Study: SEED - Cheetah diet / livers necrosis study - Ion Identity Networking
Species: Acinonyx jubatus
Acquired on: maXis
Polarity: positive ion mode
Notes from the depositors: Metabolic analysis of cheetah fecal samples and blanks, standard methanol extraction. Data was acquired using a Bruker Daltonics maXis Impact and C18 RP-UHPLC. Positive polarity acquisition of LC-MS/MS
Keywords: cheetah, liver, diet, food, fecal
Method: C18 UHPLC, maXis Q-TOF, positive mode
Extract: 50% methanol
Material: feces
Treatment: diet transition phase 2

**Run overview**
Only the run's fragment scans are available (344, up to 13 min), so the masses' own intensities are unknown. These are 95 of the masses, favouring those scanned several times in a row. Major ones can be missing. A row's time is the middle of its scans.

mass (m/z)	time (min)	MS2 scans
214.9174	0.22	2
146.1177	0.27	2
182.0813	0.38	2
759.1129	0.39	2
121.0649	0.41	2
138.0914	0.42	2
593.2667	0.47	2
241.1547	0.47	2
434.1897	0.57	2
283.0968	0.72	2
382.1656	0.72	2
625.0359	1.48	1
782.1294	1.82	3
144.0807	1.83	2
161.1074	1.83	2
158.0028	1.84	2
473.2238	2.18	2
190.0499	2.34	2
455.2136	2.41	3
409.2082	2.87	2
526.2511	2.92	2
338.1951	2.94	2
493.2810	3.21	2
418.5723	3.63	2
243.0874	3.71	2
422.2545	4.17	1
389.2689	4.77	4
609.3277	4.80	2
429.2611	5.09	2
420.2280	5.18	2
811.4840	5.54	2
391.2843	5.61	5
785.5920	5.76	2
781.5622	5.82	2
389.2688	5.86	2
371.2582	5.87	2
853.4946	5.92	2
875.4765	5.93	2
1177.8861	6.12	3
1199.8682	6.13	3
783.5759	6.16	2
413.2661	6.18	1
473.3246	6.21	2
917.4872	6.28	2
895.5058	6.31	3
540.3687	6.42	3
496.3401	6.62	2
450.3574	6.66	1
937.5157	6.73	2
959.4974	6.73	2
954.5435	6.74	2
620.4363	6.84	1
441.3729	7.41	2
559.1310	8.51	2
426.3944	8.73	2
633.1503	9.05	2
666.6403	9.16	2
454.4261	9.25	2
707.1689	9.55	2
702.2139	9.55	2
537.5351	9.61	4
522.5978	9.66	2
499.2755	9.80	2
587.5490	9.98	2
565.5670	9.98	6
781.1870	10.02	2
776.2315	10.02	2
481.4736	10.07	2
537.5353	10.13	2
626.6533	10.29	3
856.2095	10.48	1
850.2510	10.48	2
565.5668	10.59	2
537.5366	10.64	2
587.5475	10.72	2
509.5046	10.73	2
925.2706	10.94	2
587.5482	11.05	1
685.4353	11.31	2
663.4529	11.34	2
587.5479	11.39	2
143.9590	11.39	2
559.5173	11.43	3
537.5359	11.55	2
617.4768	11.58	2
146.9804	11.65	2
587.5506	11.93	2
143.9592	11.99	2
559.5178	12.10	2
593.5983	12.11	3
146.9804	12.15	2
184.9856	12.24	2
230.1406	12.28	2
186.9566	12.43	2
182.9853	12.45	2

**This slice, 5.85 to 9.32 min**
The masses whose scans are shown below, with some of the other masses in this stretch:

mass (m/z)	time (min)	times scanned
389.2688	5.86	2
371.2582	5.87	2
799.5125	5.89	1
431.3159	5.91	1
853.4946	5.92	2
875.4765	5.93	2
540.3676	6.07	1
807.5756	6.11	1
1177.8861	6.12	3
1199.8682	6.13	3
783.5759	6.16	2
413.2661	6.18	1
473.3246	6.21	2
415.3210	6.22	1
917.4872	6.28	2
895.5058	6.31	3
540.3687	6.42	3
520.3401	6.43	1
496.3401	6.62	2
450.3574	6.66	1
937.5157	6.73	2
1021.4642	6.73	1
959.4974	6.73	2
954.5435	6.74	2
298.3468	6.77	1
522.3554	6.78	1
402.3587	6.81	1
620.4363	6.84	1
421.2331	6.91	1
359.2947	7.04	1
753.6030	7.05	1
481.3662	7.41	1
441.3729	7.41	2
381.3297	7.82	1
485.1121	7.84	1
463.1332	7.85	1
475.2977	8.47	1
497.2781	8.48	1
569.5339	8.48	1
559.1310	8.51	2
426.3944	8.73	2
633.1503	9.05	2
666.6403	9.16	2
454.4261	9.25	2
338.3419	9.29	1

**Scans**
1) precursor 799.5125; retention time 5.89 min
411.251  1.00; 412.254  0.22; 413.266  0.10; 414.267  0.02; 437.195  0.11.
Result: Peaks explained: 437.195 C26H29O6+, 413.266 C24H38NaO4+, 411.251 C24H36NaO4+. The ion is C48H72NaO8+. Estimated probability 1.00. Likely class: Steroids and steroid derivatives.

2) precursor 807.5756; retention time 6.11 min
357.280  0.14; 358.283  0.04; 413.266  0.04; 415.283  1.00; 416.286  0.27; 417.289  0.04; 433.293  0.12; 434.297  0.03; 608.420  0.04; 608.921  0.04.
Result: Peaks explained: 433.293 C24H42NaO5+, 415.283 C24H40NaO4+, 413.266 C24H38NaO4+, 357.280 C24H37O2+. The ion is C48H80NaO8+. Estimated probability 1.00. Likely class: Steroids and steroid derivatives.

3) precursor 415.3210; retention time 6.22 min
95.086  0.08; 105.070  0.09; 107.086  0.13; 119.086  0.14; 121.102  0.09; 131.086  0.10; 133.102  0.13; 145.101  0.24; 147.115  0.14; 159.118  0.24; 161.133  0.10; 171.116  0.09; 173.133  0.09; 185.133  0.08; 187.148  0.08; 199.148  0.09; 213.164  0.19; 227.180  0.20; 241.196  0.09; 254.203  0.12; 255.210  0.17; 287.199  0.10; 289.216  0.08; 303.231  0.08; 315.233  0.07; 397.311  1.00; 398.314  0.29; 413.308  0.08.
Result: Fragments: 397.311 C27H41O2+, 159.118 C12H15+, 145.101 C11H13+. Neutral formula C27H46O5 ([M+H-2H2O]+); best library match trihydroxycholestanoic acid, SMILES CC(CCCC(C)C1CCC2C3C(O)CC4CC(O)CCC4(C)C3CC(O)C12C)C(=O)O. (Lipids and lipid-like molecules > Steroids and steroid derivatives)

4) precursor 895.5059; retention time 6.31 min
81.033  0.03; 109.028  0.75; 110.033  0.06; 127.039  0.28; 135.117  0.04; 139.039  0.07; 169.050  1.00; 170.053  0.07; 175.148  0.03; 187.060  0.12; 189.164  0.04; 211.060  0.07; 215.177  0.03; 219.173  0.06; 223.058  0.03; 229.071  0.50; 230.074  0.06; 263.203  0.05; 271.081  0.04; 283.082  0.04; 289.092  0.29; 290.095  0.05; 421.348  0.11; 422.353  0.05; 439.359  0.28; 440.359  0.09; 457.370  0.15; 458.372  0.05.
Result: The ion is C47H75O16+. Estimated probability 0.94. Likely class: Prenol lipids.

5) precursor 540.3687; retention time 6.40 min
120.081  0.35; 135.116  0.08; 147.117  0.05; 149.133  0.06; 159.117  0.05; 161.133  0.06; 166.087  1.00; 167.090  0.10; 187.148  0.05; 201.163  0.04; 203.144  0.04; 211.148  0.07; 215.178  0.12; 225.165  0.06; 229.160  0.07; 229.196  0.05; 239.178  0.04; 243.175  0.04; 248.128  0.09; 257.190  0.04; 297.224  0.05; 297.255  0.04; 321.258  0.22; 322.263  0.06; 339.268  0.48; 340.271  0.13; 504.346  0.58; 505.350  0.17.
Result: C33H49NO5, seen as [M+H]+. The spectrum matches Phe-DCA, CC(CCC(=O)NC(Cc1ccccc1)C(=O)O)C1CCC2C3CCC4CC(O)CCC4(C)C3CC(O)C12C (MSI level 2). Could also be Phenylalanine conjugated chenodeoxycholic acid (CC(CCC(=O)NC(Cc1ccccc1)C(=O)O)C1CCC2C3C(O)CC4CC(O)CCC4(C)C3CCC12C).

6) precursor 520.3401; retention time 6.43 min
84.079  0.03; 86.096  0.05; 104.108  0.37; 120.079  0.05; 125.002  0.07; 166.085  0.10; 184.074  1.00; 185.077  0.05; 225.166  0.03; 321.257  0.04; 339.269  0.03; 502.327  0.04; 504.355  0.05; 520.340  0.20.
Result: Assigned product ions: 184.074 C5H15NO4P+, 104.108 C5H14NO+, 86.096 C5H12N+. lysophosphatidylcholine; LPC 18:2; C26H50NO7P; [M+H]+.

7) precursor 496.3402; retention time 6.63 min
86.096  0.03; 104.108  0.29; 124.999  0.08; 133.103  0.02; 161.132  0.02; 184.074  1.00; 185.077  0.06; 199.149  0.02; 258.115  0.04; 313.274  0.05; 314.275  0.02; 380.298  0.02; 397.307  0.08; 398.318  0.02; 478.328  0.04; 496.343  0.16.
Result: Peaks explained: 397.307 C20H46O5P+, 184.074 C5H15NO4P+, 104.108 C5H14NO+. lysophosphatidylcholine; LPC 16:0; C24H50NO7P; [M+H]+.

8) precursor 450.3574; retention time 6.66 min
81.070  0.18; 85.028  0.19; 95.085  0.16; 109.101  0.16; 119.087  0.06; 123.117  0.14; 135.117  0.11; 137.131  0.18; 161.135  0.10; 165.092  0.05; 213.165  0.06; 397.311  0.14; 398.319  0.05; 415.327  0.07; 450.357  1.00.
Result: The ion is C27H48NO4+. Estimated probability 0.98.

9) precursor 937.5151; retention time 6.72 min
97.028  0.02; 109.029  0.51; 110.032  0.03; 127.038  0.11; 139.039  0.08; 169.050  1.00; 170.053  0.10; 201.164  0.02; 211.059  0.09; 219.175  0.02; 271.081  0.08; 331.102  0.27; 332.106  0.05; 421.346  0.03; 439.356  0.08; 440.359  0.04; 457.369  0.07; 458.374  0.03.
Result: Assigned product ions: 169.050 C8H9O4+, 109.029 C6H5O2+. The ion is C49H77O17+. Estimated probability 0.94. Likely class: Prenol lipids.

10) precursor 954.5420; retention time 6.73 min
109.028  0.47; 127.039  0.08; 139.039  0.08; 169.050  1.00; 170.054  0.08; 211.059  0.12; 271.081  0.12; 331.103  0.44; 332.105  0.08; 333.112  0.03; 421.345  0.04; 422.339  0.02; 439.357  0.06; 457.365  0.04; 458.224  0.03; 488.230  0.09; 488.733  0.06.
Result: Assigned ions: 169.050 C8H9O4+, 109.028 C6H5O2+. C49H80NO17+; most likely C49H76O17 as [M+NH4]+. No structure assigned. Estimated probability 0.95.

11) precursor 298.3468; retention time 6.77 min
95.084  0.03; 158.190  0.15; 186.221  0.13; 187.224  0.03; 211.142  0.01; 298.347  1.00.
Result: The ion is C20H44N+. Estimated probability 1.00. Likely class: Organonitrogen compounds.

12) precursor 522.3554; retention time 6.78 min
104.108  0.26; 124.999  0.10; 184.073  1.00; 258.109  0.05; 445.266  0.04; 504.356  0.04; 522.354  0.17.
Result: Fragment formulas: 184.073 C5H15NO4P+, 124.999 C2H6O4P+, 104.108 C5H14NO+. [M+H]+ of LPC 18:1, C26H52NO7P (rule-based lipid annotation). The chain is known only by its carbons and double bonds.

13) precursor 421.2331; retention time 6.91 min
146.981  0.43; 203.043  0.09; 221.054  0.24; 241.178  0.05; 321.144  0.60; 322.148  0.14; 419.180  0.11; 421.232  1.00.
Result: Assigned product ions: 321.144 C12H27NaO6P+, 241.178 C12H26NaO3+, 146.981 C2H5NaO4P+. C18H39O7P, seen as [M+Na]+. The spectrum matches Tri(butoxyethyl)phosphate, CCCCOCCOP(=O)(OCCOCCCC)OCCOCCCC (MSI level 2). Class: Organic acids and derivatives / Organic phosphoric acids and derivatives.

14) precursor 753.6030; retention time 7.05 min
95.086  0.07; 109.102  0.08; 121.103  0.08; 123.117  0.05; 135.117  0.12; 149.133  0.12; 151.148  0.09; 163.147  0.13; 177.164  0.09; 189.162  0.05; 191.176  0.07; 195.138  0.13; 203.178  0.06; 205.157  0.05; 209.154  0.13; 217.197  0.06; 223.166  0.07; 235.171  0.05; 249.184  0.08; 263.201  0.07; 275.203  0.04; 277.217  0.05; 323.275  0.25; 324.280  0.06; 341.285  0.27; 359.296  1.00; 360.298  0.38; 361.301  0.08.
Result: Peaks explained: 359.296 C24H39O2+, 341.285 C24H37O+. The ion is C48H81O6+. Estimated probability 1.00. Likely class: Steroids and steroid derivatives.

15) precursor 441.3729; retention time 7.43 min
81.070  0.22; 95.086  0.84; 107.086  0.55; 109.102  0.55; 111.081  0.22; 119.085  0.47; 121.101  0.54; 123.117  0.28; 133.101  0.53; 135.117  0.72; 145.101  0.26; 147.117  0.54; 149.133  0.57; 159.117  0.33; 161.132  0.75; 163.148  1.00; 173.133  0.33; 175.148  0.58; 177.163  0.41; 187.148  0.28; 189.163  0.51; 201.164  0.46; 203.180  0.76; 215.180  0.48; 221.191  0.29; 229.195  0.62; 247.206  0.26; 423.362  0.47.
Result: Assigned product ions: 229.195 C17H25+, 203.180 C15H23+, 163.148 C12H19+, 161.132 C12H17+, 135.117 C10H15+, 95.086 C7H11+. Level 2: Soyaspongenol C | C30H48O2 | [M+H]+ | CC1(C)C=CC2(C)CCC3(C)C(=CCC4C5(C)CCC(O)C(C)(CO)C5CCC43C)C2C1. Class: Prenol lipids.

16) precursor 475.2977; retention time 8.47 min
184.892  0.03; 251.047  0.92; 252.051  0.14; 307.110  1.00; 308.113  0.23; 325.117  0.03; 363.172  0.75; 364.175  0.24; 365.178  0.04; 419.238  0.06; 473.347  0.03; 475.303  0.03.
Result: Assigned product ions: 363.172 C20H28O4P+, 307.110 C16H20O4P+, 251.047 C12H12O4P+. C28H44O4P+; most likely C28H43O4P as [M+H]+. No structure assigned. Estimated probability 0.90. Likely class: Organic phosphoric acids and derivatives.

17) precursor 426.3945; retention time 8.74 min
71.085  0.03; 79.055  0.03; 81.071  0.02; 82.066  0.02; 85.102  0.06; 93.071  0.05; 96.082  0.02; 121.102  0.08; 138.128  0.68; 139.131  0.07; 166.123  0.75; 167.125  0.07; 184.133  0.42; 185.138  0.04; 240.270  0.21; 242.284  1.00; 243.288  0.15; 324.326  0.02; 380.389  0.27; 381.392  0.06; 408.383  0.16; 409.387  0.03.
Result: Fragments: 242.284 C16H36N+, 184.133 C10H18NO2+, 166.123 C10H16NO+, 138.128 C9H16N+. C26H52NO3+; most likely C26H51NO3 as [M+H]+. No structure assigned. Estimated probability 0.99. Likely class: Fatty Acyls.
Ranked candidates for C26H51NO3 [M+H]+: 0.18 CCCCCCCCCCCCCCCCNC(=O)CCCCCCCCC(=O)O (in silico); 0.82 something else

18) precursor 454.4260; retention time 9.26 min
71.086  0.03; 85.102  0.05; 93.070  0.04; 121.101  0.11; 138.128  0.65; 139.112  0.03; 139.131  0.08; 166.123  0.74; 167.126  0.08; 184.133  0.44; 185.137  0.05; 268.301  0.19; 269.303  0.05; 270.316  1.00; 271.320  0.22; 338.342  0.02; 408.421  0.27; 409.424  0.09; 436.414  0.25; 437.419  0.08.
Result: Assigned product ions: 436.414 C28H54NO2+, 408.421 C27H54NO+, 270.316 C18H40N+, 184.133 C10H18NO2+, 166.123 C10H16NO+, 138.128 C9H16N+. Tentatively 10-(octadecylamino)-10-oxodecanoic acid, CCCCCCCCCCCCCCCCCCNC(=O)CCCCCCCCC(=O)O or a related isomer (C28H55NO3, [M+H]+). Estimated probability 0.69. Likely class: Fatty Acyls.

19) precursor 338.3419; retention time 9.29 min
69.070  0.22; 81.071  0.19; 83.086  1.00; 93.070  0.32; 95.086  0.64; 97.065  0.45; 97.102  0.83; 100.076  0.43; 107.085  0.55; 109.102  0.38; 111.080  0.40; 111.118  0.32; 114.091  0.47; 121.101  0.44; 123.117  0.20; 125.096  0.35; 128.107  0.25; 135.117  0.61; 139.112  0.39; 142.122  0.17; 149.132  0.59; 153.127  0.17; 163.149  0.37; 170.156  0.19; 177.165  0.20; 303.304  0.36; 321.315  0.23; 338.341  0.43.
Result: Peaks explained: 149.132 C11H17+, 135.117 C10H15+, 107.085 C8H11+, 97.102 C7H13+, 95.086 C7H11+, 83.086 C6H11+. C22H44NO+; most likely C22H43NO as [M+H]+. No structure assigned. Estimated probability 0.96. Likely class: Fatty Acyls.

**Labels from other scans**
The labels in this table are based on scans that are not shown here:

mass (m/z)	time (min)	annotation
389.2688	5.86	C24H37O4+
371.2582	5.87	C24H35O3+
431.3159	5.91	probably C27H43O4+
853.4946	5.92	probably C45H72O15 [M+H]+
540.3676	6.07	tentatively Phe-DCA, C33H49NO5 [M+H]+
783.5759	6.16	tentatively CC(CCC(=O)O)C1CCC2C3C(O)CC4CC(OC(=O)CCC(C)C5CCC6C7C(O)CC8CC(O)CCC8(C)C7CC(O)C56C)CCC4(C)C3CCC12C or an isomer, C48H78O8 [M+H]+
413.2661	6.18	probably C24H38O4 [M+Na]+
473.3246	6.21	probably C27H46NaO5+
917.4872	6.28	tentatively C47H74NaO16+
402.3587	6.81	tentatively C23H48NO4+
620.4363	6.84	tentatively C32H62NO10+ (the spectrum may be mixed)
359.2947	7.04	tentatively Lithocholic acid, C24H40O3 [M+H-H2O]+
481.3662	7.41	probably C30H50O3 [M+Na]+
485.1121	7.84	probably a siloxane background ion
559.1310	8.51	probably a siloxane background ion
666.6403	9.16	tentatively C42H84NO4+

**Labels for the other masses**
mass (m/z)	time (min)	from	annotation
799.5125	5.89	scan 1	C48H72NaO8+
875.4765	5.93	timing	probably [M+Na]+ of the molecule that gives 853.4946 (C45H72O15)
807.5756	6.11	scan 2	C48H80NaO8+
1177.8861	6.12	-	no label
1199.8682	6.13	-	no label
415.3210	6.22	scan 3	putatively trihydroxycholestanoic acid, C27H46O5 [M+H-2H2O]+
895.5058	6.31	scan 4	C47H75O16+
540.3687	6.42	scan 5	putatively Phe-DCA or an isomer, C33H49NO5 [M+H]+
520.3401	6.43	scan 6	LPC 18:2, C26H50NO7P [M+H]+
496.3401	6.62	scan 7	LPC 16:0, C24H50NO7P [M+H]+
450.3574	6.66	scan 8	C27H48NO4+
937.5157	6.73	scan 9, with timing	probably [M+H]+ of the molecule that gives 954.5435 (C49H76O17)
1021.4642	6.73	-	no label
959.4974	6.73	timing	probably [M+Na]+ of the molecule that gives 954.5435 (C49H76O17)
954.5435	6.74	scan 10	probably C49H76O17 [M+NH4]+
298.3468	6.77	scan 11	C20H44N+
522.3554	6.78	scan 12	LPC 18:1, C26H52NO7P [M+H]+
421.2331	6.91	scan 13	putatively Tri(butoxyethyl)phosphate, C18H39O7P [M+Na]+, usually a lab contaminant
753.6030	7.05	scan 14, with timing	probably [2M+H]+ of the molecule that gives 359.2947 (tentatively Lithocholic acid)
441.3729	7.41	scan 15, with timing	putatively Soyaspongenol C, C30H48O2 [M+H]+, though it may just be [M+H-H2O]+ of the molecule that gives 481.3662 (C30H50O3)
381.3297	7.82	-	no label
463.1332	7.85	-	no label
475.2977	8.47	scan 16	probably C28H43O4P [M+H]+
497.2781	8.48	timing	probably [M+Na]+ of the molecule that gives 475.2977 (C28H43O4P)
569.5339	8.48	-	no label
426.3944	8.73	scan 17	probably C26H51NO3 [M+H]+
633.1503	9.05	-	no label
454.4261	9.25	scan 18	tentatively 10-(octadecylamino)-10-oxodecanoic acid or an isomer, C28H55NO3 [M+H]+, usually a lab contaminant
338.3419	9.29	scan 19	probably C22H43NO [M+H]+

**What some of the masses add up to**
- At 5.92 min, 2 masses probably come from one molecule, C45H72O15: 853.4946 [M+H]+ and 875.4765 [M+Na]+.
- At 6.74 min, 3 masses probably come from one molecule, C49H76O17: 954.5435 [M+NH4]+, 937.5157 [M+H]+ and 959.4974 [M+Na]+.
- At 7.04 min, 2 masses probably come from one molecule, tentatively Lithocholic acid (C24H40O3): 359.2947 [M+H-H2O]+ and 753.6030 [2M+H]+.
- At 8.47 min, 2 masses probably come from one molecule, C28H43O4P: 475.2977 [M+H]+ and 497.2781 [M+Na]+.